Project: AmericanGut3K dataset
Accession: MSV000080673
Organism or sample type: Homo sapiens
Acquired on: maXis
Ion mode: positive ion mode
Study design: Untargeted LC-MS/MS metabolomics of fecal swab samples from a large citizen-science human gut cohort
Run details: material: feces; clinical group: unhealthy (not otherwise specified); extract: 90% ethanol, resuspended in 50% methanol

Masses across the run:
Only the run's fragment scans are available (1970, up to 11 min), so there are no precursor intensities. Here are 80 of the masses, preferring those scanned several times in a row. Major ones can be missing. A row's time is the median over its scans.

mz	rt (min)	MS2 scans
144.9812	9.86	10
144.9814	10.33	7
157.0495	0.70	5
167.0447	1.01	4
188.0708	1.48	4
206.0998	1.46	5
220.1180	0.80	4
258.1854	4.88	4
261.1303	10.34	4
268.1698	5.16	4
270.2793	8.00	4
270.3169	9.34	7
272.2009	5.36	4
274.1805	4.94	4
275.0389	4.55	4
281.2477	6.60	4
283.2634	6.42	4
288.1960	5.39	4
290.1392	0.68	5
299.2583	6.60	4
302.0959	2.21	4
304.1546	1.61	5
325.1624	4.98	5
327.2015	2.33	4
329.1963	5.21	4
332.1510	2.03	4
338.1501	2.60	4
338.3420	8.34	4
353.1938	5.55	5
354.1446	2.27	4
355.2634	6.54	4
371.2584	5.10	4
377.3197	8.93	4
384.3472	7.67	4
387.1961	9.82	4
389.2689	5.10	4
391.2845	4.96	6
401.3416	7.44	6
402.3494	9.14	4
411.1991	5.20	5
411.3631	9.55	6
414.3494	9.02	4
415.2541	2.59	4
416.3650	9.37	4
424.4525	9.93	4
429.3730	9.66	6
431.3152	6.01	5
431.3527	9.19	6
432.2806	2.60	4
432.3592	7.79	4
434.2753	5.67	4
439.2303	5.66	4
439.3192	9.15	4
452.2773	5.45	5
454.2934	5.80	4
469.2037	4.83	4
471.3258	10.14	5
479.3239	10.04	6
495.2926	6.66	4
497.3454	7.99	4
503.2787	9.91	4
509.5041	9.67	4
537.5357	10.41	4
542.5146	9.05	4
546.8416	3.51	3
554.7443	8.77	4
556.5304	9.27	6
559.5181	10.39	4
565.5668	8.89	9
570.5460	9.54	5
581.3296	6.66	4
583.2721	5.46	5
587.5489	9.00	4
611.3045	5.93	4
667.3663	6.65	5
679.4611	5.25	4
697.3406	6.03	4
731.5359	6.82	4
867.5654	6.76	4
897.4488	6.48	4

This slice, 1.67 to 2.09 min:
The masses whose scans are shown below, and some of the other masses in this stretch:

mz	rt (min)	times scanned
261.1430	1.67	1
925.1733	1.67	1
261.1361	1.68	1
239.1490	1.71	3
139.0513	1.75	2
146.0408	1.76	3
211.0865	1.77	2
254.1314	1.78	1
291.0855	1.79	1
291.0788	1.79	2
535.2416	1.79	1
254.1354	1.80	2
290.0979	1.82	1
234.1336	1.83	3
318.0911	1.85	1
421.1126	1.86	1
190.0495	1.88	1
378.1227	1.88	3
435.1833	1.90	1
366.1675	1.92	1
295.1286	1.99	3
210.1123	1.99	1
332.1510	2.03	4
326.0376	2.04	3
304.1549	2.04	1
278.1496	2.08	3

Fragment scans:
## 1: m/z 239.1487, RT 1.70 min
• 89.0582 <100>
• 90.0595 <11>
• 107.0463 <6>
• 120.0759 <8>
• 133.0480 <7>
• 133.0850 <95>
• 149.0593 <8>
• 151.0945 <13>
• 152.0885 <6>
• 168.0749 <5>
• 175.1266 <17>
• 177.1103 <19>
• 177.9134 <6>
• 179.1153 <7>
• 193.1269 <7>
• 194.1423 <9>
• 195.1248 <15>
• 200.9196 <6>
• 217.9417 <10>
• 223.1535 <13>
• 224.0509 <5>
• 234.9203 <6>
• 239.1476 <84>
Ion formula C10H23O6+; adduct and structure open. A better scan would help confirm this.

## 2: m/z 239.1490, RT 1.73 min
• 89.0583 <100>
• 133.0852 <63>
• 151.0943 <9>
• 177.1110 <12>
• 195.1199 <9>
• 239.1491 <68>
Ion formula C10H23O6+; adduct and structure open. A better scan would help confirm this.

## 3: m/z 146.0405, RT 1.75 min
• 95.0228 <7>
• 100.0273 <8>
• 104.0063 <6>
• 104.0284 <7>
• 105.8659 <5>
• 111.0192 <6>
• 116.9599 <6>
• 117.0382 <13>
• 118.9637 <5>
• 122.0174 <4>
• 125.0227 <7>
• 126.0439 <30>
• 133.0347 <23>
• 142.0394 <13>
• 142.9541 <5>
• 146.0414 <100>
Mass differences fit C2H2O to 104.0284.

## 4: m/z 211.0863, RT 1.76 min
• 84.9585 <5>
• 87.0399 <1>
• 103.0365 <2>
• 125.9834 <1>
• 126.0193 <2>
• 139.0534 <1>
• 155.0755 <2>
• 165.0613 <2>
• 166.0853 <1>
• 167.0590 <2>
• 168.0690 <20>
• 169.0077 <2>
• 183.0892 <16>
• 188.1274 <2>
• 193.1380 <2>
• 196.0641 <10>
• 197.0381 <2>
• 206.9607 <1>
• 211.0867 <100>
Ion formula C13H11N2O+; adduct and structure open. A better scan would help confirm this.

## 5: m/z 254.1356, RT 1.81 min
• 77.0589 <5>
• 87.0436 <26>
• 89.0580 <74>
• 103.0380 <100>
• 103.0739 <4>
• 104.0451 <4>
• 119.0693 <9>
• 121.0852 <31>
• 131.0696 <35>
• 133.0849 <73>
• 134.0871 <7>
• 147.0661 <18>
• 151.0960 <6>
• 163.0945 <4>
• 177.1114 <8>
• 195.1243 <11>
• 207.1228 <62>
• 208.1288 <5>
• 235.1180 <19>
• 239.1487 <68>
Fragments with one fitting formula: 151.0960 C6H15O4+, 147.0661 C7H7N4+, 131.0696 C6H11O3+, 121.0852 C5H13O3+, 87.0436 C4H7O2+.

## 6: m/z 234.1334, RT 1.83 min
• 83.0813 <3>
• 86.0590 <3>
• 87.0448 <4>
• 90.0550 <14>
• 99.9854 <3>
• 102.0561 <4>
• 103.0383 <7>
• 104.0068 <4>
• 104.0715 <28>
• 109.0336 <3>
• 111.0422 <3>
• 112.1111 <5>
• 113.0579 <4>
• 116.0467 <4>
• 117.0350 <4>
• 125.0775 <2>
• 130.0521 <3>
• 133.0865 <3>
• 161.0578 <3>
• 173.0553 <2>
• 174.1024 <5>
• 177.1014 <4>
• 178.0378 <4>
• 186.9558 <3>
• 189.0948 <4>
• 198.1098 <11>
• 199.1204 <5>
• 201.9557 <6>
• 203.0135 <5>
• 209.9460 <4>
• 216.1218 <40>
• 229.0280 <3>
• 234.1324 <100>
Fragment formulas: 216.1218 C10H18NO4+, 90.0550 C3H8NO2+. Ion C10H20NO5+, likely [M+H]+ of C10H19NO5; structure open.
Structure candidates for C10H19NO5 [M+H]+, most likely first:
  36% Hopantenic acid, CC(C)(CO)C(O)C(=O)NCCCC(=O)O
  4% Methyl pantothenate, COC(=O)CCNC(=O)C(O)C(C)(C)CO
  60% not listed

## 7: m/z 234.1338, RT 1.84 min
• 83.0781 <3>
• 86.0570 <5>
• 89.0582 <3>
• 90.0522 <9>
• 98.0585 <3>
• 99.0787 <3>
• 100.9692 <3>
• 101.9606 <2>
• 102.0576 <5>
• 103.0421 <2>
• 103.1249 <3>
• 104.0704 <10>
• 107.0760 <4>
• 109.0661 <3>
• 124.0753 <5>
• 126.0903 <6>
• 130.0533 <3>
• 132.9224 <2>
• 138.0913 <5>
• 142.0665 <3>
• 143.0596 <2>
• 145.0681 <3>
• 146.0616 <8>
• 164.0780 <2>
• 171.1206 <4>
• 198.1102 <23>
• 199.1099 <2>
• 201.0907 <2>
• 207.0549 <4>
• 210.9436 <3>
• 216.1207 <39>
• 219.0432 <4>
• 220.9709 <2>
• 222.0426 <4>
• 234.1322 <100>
Fragments: 138.0913 C8H12NO+, 126.0903 C7H12NO+, 124.0753 C7H10NO+, 104.0704 C4H10NO2+. Ion C10H20NO5+, likely [M+H]+ of C10H19NO5; structure open.

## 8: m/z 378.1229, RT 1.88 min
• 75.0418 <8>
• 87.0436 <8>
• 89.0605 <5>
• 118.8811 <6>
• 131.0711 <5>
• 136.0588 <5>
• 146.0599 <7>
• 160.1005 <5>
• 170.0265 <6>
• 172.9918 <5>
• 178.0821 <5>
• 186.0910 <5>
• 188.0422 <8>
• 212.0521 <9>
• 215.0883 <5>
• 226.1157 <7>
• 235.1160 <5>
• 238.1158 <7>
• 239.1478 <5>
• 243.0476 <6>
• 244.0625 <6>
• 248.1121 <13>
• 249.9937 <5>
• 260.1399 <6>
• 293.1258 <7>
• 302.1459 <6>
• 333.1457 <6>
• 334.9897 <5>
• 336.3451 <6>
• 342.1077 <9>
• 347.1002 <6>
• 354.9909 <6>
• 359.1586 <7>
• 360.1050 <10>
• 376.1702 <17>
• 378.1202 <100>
Fragments with one fitting formula: 87.0436 C4H7O2+.

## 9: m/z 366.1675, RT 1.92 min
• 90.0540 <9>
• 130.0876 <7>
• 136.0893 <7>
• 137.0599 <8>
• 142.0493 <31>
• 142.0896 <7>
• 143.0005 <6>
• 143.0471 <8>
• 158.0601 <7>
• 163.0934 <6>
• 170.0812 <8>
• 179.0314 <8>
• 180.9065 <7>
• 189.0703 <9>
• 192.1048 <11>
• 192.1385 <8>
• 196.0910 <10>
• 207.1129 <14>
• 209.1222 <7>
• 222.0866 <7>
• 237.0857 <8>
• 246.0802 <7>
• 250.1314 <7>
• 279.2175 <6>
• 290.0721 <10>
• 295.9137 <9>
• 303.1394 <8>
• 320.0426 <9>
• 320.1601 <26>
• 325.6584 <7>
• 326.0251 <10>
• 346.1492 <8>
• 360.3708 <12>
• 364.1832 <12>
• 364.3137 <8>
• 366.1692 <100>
Mass differences fit CH2O2 to 320.1601. Fragments with one fitting formula: 142.0493 C6H8NO3+.

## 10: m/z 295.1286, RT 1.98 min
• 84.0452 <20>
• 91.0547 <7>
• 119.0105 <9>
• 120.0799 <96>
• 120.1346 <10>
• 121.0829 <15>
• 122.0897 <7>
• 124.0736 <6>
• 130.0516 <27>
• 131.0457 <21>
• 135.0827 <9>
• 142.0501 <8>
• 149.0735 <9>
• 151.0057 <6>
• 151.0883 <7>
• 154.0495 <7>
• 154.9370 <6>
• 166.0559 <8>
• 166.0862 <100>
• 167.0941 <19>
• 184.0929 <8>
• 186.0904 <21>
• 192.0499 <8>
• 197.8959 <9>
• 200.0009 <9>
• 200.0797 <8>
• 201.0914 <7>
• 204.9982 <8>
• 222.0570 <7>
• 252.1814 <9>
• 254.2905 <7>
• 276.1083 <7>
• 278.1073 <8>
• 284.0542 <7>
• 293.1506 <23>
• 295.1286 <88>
[M+H]+ of C14H18N2O5; best candidate, uncertain: Glutamylphenylalanine, NC(CCC(=O)NC(Cc1ccccc1)C(=O)O)C(=O)O. Class: Carboxylic acids and derivatives.
Structure candidates for C14H18N2O5 [M+H]+, most likely first:
  56% Glutamylphenylalanine, NC(CCC(=O)NC(Cc1ccccc1)C(=O)O)C(=O)O
  44% not listed

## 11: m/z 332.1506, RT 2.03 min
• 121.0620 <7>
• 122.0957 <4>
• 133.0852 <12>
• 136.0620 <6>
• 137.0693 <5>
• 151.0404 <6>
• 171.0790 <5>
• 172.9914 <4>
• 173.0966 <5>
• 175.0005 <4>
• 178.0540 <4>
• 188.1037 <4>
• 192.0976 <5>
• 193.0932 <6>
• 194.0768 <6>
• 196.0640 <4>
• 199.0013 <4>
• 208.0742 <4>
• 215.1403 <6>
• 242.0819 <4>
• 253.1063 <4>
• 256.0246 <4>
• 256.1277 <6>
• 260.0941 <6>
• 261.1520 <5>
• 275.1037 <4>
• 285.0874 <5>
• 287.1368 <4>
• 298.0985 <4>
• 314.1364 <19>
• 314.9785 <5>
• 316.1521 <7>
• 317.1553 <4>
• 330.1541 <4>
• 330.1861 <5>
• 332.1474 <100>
Fragments with one fitting formula: 122.0957 C8H12N+.

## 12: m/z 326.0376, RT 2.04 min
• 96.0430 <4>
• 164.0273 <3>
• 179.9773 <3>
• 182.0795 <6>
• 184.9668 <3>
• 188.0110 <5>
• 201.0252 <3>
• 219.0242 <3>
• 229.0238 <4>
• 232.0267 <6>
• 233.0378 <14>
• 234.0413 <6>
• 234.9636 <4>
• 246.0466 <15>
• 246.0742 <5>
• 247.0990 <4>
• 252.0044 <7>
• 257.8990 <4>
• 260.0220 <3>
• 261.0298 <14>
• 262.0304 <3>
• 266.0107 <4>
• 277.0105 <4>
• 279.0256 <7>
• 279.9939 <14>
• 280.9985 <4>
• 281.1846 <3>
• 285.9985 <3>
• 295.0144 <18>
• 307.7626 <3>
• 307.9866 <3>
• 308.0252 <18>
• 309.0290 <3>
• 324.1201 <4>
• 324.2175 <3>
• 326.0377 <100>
Fragments: 308.0252 C11H10N5O2S2+, 279.9939 C9H6N5O2S2+, 201.0252 C6H9N4S2+, 188.0110 C5H6N3O3S+, 179.9773 C4H6NO3S2+, 164.0273 C7H6N3S+. Likely Urothion, CSc1c(C(O)CO)sc2nc3nc(N)[nH]c(=O)c3nc12 (C11H11N5O3S2, [M+H]+).

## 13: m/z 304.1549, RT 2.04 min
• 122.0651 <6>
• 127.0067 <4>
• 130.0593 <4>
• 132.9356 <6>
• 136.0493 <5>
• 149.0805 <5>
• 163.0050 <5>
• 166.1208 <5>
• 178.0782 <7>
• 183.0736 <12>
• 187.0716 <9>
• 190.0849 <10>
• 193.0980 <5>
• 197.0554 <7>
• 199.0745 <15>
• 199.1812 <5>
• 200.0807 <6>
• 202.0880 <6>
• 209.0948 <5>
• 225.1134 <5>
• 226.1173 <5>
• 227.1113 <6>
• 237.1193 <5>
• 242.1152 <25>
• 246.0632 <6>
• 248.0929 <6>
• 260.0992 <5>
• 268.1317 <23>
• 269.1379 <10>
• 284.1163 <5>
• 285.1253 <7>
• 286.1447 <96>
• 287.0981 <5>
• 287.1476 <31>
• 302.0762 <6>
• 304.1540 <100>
Ion formula C17H22NO4+; adduct and structure open. A better scan would help confirm this.

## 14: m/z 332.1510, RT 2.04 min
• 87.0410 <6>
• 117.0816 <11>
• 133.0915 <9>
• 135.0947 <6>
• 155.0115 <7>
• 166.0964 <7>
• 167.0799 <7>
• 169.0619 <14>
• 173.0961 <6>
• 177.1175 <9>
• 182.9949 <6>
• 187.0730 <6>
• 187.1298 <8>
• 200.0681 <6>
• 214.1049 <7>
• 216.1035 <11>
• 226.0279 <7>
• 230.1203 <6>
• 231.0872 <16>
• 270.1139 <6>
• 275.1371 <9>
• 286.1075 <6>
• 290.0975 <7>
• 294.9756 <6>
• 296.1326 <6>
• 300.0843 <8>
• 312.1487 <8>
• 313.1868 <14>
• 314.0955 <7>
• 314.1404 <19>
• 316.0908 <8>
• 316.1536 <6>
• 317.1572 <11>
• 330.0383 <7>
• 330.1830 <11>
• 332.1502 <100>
Mass differences fit C2H6O to 286.1075. Fragments with one fitting formula: 166.0964 C8H12N3O+.

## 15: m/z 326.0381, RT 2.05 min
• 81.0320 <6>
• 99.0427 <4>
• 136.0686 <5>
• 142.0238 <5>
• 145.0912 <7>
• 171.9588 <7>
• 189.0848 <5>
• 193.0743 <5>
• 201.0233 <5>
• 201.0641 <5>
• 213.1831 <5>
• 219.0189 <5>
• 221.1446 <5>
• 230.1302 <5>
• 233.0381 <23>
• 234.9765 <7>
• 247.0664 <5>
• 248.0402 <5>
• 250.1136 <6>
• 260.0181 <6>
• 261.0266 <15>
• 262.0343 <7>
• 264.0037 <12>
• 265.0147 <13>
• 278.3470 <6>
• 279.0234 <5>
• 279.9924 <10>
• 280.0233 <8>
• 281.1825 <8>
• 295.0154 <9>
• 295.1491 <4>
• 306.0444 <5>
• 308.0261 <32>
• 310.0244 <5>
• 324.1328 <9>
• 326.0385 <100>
Mass differences fit H2O to 308.0261.

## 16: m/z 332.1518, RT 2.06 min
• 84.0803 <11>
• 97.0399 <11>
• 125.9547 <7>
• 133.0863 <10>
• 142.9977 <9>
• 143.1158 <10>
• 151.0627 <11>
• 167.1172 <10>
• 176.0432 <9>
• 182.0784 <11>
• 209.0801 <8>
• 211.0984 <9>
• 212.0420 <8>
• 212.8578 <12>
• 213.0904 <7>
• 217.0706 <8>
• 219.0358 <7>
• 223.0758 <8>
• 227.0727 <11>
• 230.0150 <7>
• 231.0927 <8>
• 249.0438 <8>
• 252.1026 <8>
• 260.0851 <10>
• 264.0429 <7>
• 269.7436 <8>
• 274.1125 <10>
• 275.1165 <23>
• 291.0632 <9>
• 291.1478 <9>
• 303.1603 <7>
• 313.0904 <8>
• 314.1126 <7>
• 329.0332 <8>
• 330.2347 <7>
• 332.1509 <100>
Fragments with one fitting formula: 167.1172 C9H15N2O+, 84.0803 C5H10N+. Commonly read as 84.0803 (lysine or pipecolate immonium), though other structures fit.

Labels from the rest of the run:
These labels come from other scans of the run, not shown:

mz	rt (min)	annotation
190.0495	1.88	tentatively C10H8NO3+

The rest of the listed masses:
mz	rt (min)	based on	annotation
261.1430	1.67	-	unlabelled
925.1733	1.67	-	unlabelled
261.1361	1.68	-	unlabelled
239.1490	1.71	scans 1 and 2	probably C10H23O6+
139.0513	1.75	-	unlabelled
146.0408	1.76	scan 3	unlabelled
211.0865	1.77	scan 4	probably C13H11N2O+
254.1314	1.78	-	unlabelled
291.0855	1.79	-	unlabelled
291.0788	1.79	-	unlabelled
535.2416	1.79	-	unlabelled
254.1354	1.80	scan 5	unlabelled
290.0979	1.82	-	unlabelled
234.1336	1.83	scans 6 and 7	probably C10H19NO5 [M+H]+
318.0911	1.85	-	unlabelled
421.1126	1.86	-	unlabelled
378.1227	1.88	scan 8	unlabelled
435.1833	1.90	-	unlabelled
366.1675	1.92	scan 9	unlabelled
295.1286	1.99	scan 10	tentatively Glutamylphenylalanine, C14H18N2O5 [M+H]+
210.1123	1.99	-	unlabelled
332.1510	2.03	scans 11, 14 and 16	unlabelled
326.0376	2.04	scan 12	likely Urothion, C11H11N5O3S2 [M+H]+
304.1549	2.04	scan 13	probably C17H22NO4+
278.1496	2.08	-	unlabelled